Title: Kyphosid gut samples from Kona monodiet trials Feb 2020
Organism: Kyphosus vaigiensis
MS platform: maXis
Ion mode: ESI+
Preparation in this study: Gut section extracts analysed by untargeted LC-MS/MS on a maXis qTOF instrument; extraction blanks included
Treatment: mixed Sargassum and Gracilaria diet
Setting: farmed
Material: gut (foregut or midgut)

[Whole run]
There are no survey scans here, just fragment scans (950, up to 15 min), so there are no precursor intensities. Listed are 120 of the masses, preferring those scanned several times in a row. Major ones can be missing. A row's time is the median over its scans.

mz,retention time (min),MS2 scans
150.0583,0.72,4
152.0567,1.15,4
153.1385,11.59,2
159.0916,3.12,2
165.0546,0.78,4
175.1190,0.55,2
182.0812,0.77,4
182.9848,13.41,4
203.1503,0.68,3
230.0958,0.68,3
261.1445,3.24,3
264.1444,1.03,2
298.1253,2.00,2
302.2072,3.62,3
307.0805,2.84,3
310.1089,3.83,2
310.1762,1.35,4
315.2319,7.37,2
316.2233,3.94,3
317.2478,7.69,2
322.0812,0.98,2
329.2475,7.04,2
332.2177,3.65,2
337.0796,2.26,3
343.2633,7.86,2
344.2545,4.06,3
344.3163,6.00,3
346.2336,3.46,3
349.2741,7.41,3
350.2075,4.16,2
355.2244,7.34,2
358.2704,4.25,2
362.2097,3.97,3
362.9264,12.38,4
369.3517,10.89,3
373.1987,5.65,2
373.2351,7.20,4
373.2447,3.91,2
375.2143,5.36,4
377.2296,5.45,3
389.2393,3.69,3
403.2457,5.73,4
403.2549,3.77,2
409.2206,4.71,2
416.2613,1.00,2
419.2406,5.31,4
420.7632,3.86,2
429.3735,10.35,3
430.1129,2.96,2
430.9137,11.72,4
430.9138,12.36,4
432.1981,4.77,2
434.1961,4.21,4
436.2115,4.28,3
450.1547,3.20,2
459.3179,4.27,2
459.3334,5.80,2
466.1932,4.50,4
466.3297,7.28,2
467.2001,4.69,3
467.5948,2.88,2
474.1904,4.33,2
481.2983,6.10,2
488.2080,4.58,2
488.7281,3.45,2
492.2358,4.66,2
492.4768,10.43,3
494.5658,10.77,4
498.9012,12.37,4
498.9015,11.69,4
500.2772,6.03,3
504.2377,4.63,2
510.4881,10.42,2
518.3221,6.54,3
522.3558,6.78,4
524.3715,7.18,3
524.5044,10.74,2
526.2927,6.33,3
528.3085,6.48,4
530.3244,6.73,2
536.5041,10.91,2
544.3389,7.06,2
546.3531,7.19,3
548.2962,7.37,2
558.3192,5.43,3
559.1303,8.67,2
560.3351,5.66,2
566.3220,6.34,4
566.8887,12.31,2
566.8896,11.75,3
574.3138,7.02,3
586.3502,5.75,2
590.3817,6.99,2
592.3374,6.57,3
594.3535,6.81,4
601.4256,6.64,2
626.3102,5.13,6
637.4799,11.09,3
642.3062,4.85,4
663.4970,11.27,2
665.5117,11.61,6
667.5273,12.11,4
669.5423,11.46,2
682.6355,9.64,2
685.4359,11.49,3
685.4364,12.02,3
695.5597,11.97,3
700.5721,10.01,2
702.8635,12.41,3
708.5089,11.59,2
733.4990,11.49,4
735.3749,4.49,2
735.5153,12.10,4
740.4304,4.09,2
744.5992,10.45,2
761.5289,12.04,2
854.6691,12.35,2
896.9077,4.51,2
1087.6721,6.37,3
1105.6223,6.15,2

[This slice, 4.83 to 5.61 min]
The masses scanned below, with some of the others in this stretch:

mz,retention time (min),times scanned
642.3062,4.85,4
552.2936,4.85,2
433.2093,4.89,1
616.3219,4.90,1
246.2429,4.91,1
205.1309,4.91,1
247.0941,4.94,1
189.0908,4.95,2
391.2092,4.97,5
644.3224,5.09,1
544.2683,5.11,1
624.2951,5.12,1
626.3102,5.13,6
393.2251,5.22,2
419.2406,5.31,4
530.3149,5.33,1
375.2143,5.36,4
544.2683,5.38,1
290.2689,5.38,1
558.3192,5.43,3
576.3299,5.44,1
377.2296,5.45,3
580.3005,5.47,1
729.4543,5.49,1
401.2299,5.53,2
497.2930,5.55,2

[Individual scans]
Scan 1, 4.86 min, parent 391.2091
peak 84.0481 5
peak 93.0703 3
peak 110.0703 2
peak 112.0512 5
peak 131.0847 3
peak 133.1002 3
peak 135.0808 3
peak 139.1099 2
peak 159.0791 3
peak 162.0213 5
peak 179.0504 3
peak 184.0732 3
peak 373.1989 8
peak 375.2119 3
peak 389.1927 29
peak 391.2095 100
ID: Ion C20H32NaO6+, likely [M+Na]+ of C20H32O6; structure open.

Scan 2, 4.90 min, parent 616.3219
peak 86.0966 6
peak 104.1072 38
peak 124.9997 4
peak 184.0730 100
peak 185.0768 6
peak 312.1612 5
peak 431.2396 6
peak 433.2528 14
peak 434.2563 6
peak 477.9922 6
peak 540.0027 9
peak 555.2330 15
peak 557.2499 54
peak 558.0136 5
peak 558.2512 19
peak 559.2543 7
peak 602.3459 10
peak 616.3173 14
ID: Low-mass fragments fit 104.1072 C5H14NO+, 86.0966 C5H12N+.

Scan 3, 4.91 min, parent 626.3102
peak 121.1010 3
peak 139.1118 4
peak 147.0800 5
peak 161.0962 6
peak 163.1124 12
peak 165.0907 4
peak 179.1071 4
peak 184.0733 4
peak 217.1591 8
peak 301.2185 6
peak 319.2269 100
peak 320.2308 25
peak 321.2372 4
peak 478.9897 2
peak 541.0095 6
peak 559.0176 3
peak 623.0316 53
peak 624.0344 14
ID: [M+H]+ of C30H47N3O9S; a weak lead is 14,15-LTC4 (LMFA03020031), CCCCCC(O)C(C=CC=CC=CCC=CCCCC(=O)O)SCC(NC(=O)CCC(N)C(=O)O)C(=O)NCC(=O)O or something close to it. Estimated probability 0.67. Class: Carboxylic acids and derivatives.
Fragment ions: m/z 319.2269 C20H31O3+; m/z 217.1591 C15H21O+; m/z 179.1071 C11H15O2+; m/z 163.1124 C11H15O+; m/z 161.0962 C11H13O+; m/z 147.0800 C10H11O+; m/z 139.1118 C9H15O+

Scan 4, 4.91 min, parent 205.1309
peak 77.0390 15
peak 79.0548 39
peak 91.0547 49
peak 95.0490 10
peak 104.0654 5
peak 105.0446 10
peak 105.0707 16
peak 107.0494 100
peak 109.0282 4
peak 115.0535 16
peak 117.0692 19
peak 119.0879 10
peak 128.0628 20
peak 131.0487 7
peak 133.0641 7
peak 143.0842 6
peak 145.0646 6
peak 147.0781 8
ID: Low-mass fragments fit 95.0490 C6H7O+.

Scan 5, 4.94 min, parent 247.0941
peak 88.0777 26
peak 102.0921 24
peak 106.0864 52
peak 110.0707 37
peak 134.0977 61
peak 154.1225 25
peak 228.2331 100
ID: Low-mass fragments fit 106.0864 C4H12NO2+.

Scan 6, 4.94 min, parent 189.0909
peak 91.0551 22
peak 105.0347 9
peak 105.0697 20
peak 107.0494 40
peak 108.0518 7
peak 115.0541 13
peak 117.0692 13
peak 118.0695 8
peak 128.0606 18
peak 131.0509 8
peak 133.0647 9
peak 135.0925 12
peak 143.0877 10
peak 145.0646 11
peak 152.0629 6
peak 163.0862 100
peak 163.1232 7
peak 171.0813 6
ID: Ion formula probably C12H13O2+.

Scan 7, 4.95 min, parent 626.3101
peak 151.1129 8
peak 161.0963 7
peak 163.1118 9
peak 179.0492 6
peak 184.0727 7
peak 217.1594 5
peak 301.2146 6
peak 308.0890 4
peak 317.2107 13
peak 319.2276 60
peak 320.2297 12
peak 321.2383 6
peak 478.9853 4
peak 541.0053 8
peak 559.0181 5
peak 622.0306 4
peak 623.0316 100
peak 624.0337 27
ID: Ion formula probably C30H48N3O9S+. Much of the strong signal is not assigned to this ion.

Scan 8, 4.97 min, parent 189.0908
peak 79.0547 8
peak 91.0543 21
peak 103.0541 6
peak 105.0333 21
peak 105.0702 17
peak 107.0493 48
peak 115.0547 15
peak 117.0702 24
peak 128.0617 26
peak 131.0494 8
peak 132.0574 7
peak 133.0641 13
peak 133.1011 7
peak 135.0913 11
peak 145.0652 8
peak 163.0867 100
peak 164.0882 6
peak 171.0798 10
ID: Ion formula probably C12H13O2+. Estimated probability 0.67.
Fragment ions: m/z 171.0798 C12H11O+; m/z 145.0652 C10H9O+; m/z 133.1011 C10H13+; m/z 133.0641 C9H9O+; m/z 131.0494 C9H7O+; m/z 128.0617 C10H8+•; m/z 117.0702 C9H9+; m/z 115.0547 C9H7+; m/z 107.0493 C7H7O+; m/z 105.0702 C8H9+; m/z 105.0333 C7H5O+; m/z 103.0541 C8H7+; m/z 91.0543 C7H7+; m/z 79.0547 C6H7+

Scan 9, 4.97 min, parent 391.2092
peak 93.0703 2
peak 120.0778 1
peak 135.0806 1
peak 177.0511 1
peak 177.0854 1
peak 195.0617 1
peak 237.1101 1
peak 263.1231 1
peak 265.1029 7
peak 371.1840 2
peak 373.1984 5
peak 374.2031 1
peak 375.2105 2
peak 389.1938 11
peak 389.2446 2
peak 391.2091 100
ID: Ion C20H32NaO6+, likely [M+Na]+ of C20H32O6; structure open.

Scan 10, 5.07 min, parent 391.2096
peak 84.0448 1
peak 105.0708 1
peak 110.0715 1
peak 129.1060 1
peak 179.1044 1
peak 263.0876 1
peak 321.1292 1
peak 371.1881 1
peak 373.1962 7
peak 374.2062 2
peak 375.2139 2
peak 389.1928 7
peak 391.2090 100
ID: Ion formula C20H32NaO6+; adduct and structure open. This scan alone may not settle the call.

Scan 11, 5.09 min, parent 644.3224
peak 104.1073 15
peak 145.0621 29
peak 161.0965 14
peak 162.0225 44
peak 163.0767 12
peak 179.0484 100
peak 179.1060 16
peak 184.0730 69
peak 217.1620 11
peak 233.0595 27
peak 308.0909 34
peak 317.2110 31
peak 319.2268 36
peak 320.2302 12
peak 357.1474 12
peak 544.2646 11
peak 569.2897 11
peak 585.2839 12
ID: Neutral losses: C2H5NO2 to 569.2897. Low-mass fragments fit 104.1073 C5H14NO+.

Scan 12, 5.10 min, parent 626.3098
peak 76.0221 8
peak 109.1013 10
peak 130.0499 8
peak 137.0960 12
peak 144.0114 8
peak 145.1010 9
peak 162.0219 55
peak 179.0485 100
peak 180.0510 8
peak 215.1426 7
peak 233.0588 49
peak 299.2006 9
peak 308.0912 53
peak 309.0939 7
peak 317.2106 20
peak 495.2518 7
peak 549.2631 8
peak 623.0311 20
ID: Ion formula probably C30H48N3O9S+. Estimated probability 0.55. Class: Carboxylic acids and derivatives.
Fragment ions: m/z 549.2631 C28H41N2O7S+; m/z 495.2518 C25H39N2O6S+; m/z 317.2106 C20H29O3+; m/z 299.2006 C20H27O2+; m/z 233.0588 C8H13N2O4S+; m/z 215.1426 C15H19O+; m/z 162.0219 C5H8NO3S+; m/z 145.1010 C11H13+; m/z 144.0114 C5H6NO2S+; m/z 137.0960 C9H13O+; m/z 130.0499 C5H8NO3+; m/z 109.1013 C8H13+; m/z 76.0221 C2H6NS+

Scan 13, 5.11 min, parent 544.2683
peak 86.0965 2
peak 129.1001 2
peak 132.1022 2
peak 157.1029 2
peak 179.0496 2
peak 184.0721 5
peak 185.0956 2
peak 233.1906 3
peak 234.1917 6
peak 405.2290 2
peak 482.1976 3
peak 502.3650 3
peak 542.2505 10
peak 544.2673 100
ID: Low-mass fragments fit 132.1022 C6H14NO2+, 86.0965 C5H12N+.

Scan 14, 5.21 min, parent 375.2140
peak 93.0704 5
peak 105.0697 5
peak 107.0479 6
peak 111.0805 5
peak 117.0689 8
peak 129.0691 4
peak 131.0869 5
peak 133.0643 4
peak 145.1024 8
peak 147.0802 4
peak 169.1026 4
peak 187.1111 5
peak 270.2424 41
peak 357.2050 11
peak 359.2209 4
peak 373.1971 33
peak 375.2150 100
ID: Ion C20H32NaO5+, likely [M+Na]+ of C20H32O5; structure open.

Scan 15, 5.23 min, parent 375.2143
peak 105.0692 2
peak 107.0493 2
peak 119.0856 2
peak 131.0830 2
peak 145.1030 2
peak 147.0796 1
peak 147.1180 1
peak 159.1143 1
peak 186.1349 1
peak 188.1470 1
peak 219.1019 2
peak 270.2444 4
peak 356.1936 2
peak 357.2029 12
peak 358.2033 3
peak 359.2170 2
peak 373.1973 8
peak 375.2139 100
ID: Ion C20H32NaO5+, likely [M+Na]+ of C20H32O5; structure open. Estimated probability 0.93.
Ranked candidates for C20H32O5 [M+Na]+: Grayanotoxin II, C=C1C2CCC3C(O)C2(CC(O)C2(O)C1CC(O)C2(C)C)CC3(C)O (0.07); CC(CO)C1CC2C3(C)CC4(O)OC(C5C3CCC5(C)O)C2(O)C14C (0.07); PGI2, CCCCCC(O)C=CC1C(O)CC2OC(=CCCCC(=O)O)CC21 (0.06); Leucothol B, C=C1C2CC(O)C(C)(C)C(O)C2(O)CC23CC(C)(O)C(CCC12)C3O (0.06); other (0.74)
Fragment ions: m/z 375.2139 C20H32NaO5+ precursor; m/z 357.2029 C20H30NaO4+; m/z 219.1019 C13H15O3+; m/z 147.0796 C10H11O+; m/z 119.0856 C9H11+; m/z 107.0493 C7H7O+; m/z 105.0692 C8H9+

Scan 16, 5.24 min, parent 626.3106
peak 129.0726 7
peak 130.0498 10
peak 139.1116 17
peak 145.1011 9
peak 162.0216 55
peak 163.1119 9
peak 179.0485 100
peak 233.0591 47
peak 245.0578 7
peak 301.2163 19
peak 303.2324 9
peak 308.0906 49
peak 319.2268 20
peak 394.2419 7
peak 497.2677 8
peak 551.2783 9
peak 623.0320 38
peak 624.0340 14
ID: Ion formula probably C30H48N3O9S+. Estimated probability 0.55. Class: Carboxylic acids and derivatives.
Fragment ions: m/z 551.2783 C28H43N2O7S+; m/z 497.2677 C25H41N2O6S+; m/z 394.2419 C22H36NO3S+; m/z 319.2268 C20H31O3+; m/z 308.0906 C10H18N3O6S+; m/z 303.2324 C20H31O2+; m/z 301.2163 C20H29O2+; m/z 163.1119 C11H15O+; m/z 162.0216 C5H8NO3S+; m/z 145.1011 C11H13+; m/z 139.1116 C9H15O+; m/z 130.0498 C5H8NO3+; m/z 129.0726 C7H13S+

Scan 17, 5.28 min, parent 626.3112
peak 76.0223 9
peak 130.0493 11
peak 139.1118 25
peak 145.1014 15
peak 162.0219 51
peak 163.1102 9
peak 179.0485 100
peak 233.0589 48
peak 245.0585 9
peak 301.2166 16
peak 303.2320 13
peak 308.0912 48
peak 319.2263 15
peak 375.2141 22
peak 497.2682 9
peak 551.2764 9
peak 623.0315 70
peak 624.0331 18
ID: Ion formula probably C30H48N3O9S+. Estimated probability 0.55. Class: Carboxylic acids and derivatives.
Fragment ions: m/z 497.2682 C25H41N2O6S+; m/z 319.2263 C20H31O3+; m/z 303.2320 C20H31O2+; m/z 301.2166 C20H29O2+; m/z 162.0219 C5H8NO3S+; m/z 145.1014 C11H13+; m/z 139.1118 C9H15O+; m/z 130.0493 C5H8NO3+; m/z 76.0223 C2H6NS+

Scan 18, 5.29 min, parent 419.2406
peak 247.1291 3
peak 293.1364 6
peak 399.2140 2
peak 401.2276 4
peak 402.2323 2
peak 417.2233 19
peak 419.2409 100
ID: Ion C22H36NaO6+, likely [M+Na]+ of C22H36O6; structure open.

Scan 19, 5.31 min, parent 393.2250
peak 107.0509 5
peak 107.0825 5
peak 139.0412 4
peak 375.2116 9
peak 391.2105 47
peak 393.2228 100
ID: Ion C20H34NaO6+, likely [M+Na]+ of C20H34O6; structure open.

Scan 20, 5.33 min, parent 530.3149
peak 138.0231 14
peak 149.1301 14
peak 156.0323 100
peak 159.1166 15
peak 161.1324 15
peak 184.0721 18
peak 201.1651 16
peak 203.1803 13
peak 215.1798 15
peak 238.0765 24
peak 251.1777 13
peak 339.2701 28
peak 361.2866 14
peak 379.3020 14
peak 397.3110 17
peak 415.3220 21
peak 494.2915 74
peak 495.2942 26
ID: Ion C27H48NO7S+, likely [M+H]+ of C27H47NO7S; structure open.

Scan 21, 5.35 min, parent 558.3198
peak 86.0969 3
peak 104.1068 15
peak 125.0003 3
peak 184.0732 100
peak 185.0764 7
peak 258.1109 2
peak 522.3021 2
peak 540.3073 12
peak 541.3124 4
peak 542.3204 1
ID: Ion C28H49NO8P+, likely [M+H]+ of C28H48NO8P; structure open. Estimated probability 0.90. Class: Glycerophospholipids.
Fragment ions: m/z 540.3073 C28H47NO7P+; m/z 184.0732 C5H15NO4P+; m/z 104.1068 C5H14NO+

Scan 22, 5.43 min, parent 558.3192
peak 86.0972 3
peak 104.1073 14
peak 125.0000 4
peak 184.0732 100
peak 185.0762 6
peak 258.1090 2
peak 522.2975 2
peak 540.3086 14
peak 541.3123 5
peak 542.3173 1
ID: Ion C28H49NO8P+, likely [M+H]+ of C28H48NO8P; structure open. Estimated probability 0.90. Class: Glycerophospholipids.
Fragment ions: m/z 540.3086 C28H47NO7P+; m/z 184.0732 C5H15NO4P+; m/z 104.1073 C5H14NO+

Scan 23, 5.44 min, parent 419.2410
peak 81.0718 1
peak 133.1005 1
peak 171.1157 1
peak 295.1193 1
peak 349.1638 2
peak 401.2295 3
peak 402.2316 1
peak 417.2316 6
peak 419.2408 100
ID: Ion formula probably C22H36NaO6+.

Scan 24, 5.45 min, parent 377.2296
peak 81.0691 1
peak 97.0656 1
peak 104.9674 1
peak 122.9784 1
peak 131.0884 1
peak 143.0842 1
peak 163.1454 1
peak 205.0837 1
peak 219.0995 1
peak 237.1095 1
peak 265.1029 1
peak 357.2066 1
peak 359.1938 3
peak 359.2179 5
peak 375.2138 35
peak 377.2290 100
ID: Ion C20H34NaO5+, likely [M+Na]+ of C20H34O5; structure open.

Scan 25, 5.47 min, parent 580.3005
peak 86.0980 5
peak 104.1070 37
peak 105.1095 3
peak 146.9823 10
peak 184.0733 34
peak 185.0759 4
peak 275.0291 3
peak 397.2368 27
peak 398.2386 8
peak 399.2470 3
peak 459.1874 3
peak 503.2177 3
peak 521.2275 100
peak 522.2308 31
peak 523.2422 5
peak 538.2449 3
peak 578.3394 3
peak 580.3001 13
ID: Appears at about the same time as scan 21, and together they fit one molecule, C28H48NO8P, as [M+H]+ there and [M+Na]+ here. A weak lead: LPC 20:5;O, C28H48NO8P, [M+Na]+. Estimated probability 0.52.
Fragment ions: m/z 580.3001 C28H48NNaO8P+ precursor; m/z 523.2422 C25H41NaO8P+; m/z 521.2275 C25H39NaO8P+; m/z 397.2368 C25H33O4+; m/z 146.9823 C2H5NaO4P+; m/z 104.1070 C5H14NO+

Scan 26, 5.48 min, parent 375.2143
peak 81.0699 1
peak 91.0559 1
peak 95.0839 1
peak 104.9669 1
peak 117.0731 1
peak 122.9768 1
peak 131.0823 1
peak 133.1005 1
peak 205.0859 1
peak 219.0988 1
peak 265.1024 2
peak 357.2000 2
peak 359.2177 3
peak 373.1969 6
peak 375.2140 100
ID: Ion formula C20H32NaO5+; adduct and structure open.

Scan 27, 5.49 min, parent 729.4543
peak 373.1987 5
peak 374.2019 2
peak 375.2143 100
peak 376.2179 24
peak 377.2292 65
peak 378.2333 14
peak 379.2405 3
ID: Candidate ion formulas, none certain: C40H66NaO10+ 0.22.

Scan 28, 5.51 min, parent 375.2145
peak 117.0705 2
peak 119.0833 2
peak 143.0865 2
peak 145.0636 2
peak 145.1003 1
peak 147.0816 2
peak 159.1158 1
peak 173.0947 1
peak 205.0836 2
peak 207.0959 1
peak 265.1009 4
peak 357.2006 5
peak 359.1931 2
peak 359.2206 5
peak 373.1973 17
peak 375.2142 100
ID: Ion C20H32NaO5+, likely [M+Na]+ of C20H32O5; structure open.

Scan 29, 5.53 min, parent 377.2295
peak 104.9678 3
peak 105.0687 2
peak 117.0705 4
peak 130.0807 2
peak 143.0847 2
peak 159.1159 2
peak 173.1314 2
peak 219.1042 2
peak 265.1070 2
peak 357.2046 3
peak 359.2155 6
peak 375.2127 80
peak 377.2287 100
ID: Ion formula C20H34NaO5+; adduct and structure open. This scan alone may not settle the call.

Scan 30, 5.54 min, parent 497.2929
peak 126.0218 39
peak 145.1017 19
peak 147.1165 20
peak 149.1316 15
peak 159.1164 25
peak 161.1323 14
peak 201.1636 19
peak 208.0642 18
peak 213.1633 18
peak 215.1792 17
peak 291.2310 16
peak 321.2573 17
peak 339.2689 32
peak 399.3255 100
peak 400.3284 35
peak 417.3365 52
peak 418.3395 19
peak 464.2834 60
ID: Ion formula C27H45O6S+; adduct and structure open. Estimated probability 0.95. Class: Steroids and steroid derivatives.
Fragment ions: m/z 417.3365 C27H45O3+; m/z 399.3255 C27H43O2+; m/z 339.2689 C24H35O+; m/z 321.2573 C24H33+; m/z 291.2310 C19H31O2+; m/z 215.1792 C16H23+; m/z 213.1633 C16H21+; m/z 201.1636 C15H21+; m/z 161.1323 C12H17+; m/z 159.1164 C12H15+; m/z 149.1316 C11H17+; m/z 147.1165 C11H15+; m/z 145.1017 C11H13+

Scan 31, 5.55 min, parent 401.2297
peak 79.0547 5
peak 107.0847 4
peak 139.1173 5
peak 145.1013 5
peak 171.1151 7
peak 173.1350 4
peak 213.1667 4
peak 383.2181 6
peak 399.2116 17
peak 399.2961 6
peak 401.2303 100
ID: Ion formula probably C22H34NaO5+.

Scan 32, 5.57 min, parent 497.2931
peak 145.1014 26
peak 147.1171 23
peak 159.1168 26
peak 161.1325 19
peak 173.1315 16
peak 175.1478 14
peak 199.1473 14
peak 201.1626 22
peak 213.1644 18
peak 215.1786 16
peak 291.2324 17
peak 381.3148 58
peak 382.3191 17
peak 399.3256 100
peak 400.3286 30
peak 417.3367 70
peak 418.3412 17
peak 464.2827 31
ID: 5b-Cyprinol sulfate, CC(CCCC(CO)COS(=O)(=O)O)C1CCC2C3C(O)CC4CC(O)CCC4(C)C3CC(O)C12C or a close isomer (C27H48O8S, [M+H-2H2O]+). Estimated probability 0.93. Class: Steroids and steroid derivatives.
Ranked candidates for C27H48O8S [M+H-2H2O]+: CC(CCCC(C)(O)COS(=O)(=O)O)C1CCC2C3C(O)CC4CC(O)CCC4(C)C3CC(O)C12C (0.07); 5b-Cyprinol sulfate, CC(CCCC(CO)COS(=O)(=O)O)C1CCC2C3C(O)CC4CC(O)CCC4(C)C3CC(O)C12C (0.07); other (0.86)
Fragment ions: m/z 417.3367 C27H45O3+; m/z 399.3256 C27H43O2+; m/z 291.2324 C19H31O2+; m/z 215.1786 C16H23+; m/z 213.1644 C16H21+; m/z 199.1473 C15H19+; m/z 175.1478 C13H19+; m/z 161.1325 C12H17+; m/z 159.1168 C12H15+; m/z 147.1171 C11H15+; m/z 145.1014 C11H13+

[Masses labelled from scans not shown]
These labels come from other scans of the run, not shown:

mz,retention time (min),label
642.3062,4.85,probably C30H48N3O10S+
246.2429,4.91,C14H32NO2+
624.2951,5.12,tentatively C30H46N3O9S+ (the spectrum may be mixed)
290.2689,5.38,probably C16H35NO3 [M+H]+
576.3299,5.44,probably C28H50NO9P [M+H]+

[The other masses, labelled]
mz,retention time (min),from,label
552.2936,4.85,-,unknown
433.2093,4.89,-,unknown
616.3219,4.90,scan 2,unknown
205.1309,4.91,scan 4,unknown
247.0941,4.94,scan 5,unknown
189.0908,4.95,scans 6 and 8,tentatively C12H13O2+
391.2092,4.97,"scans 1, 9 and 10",probably C20H32O6 [M+Na]+
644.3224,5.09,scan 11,unknown
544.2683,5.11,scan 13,unknown
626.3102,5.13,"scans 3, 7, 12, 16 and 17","tentatively 14,15-LTC4 (LMFA03020031) or an isomer, C30H47N3O9S [M+H]+"
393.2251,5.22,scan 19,probably C20H34O6 [M+Na]+
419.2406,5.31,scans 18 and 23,probably C22H36O6 [M+Na]+
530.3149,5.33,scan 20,probably C27H47NO7S [M+H]+
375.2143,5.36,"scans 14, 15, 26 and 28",probably C20H32O5 [M+Na]+
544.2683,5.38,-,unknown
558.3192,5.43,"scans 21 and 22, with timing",probably [M+H]+ of the molecule that gives 580.3005 (tentatively LPC 20:5;O)
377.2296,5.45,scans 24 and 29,probably C20H34O5 [M+Na]+
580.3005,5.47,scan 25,"tentatively LPC 20:5;O, C28H48NO8P [M+Na]+"
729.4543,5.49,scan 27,unknown
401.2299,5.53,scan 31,tentatively C22H34NaO5+
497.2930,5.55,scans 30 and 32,"5b-Cyprinol sulfate or an isomer, C27H48O8S [M+H-2H2O]+"

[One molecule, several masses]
- At 5.47 min, 2 masses probably come from one molecule, tentatively LPC 20:5;O (C28H48NO8P): 580.3005 [M+Na]+ and 558.3192 [M+H]+.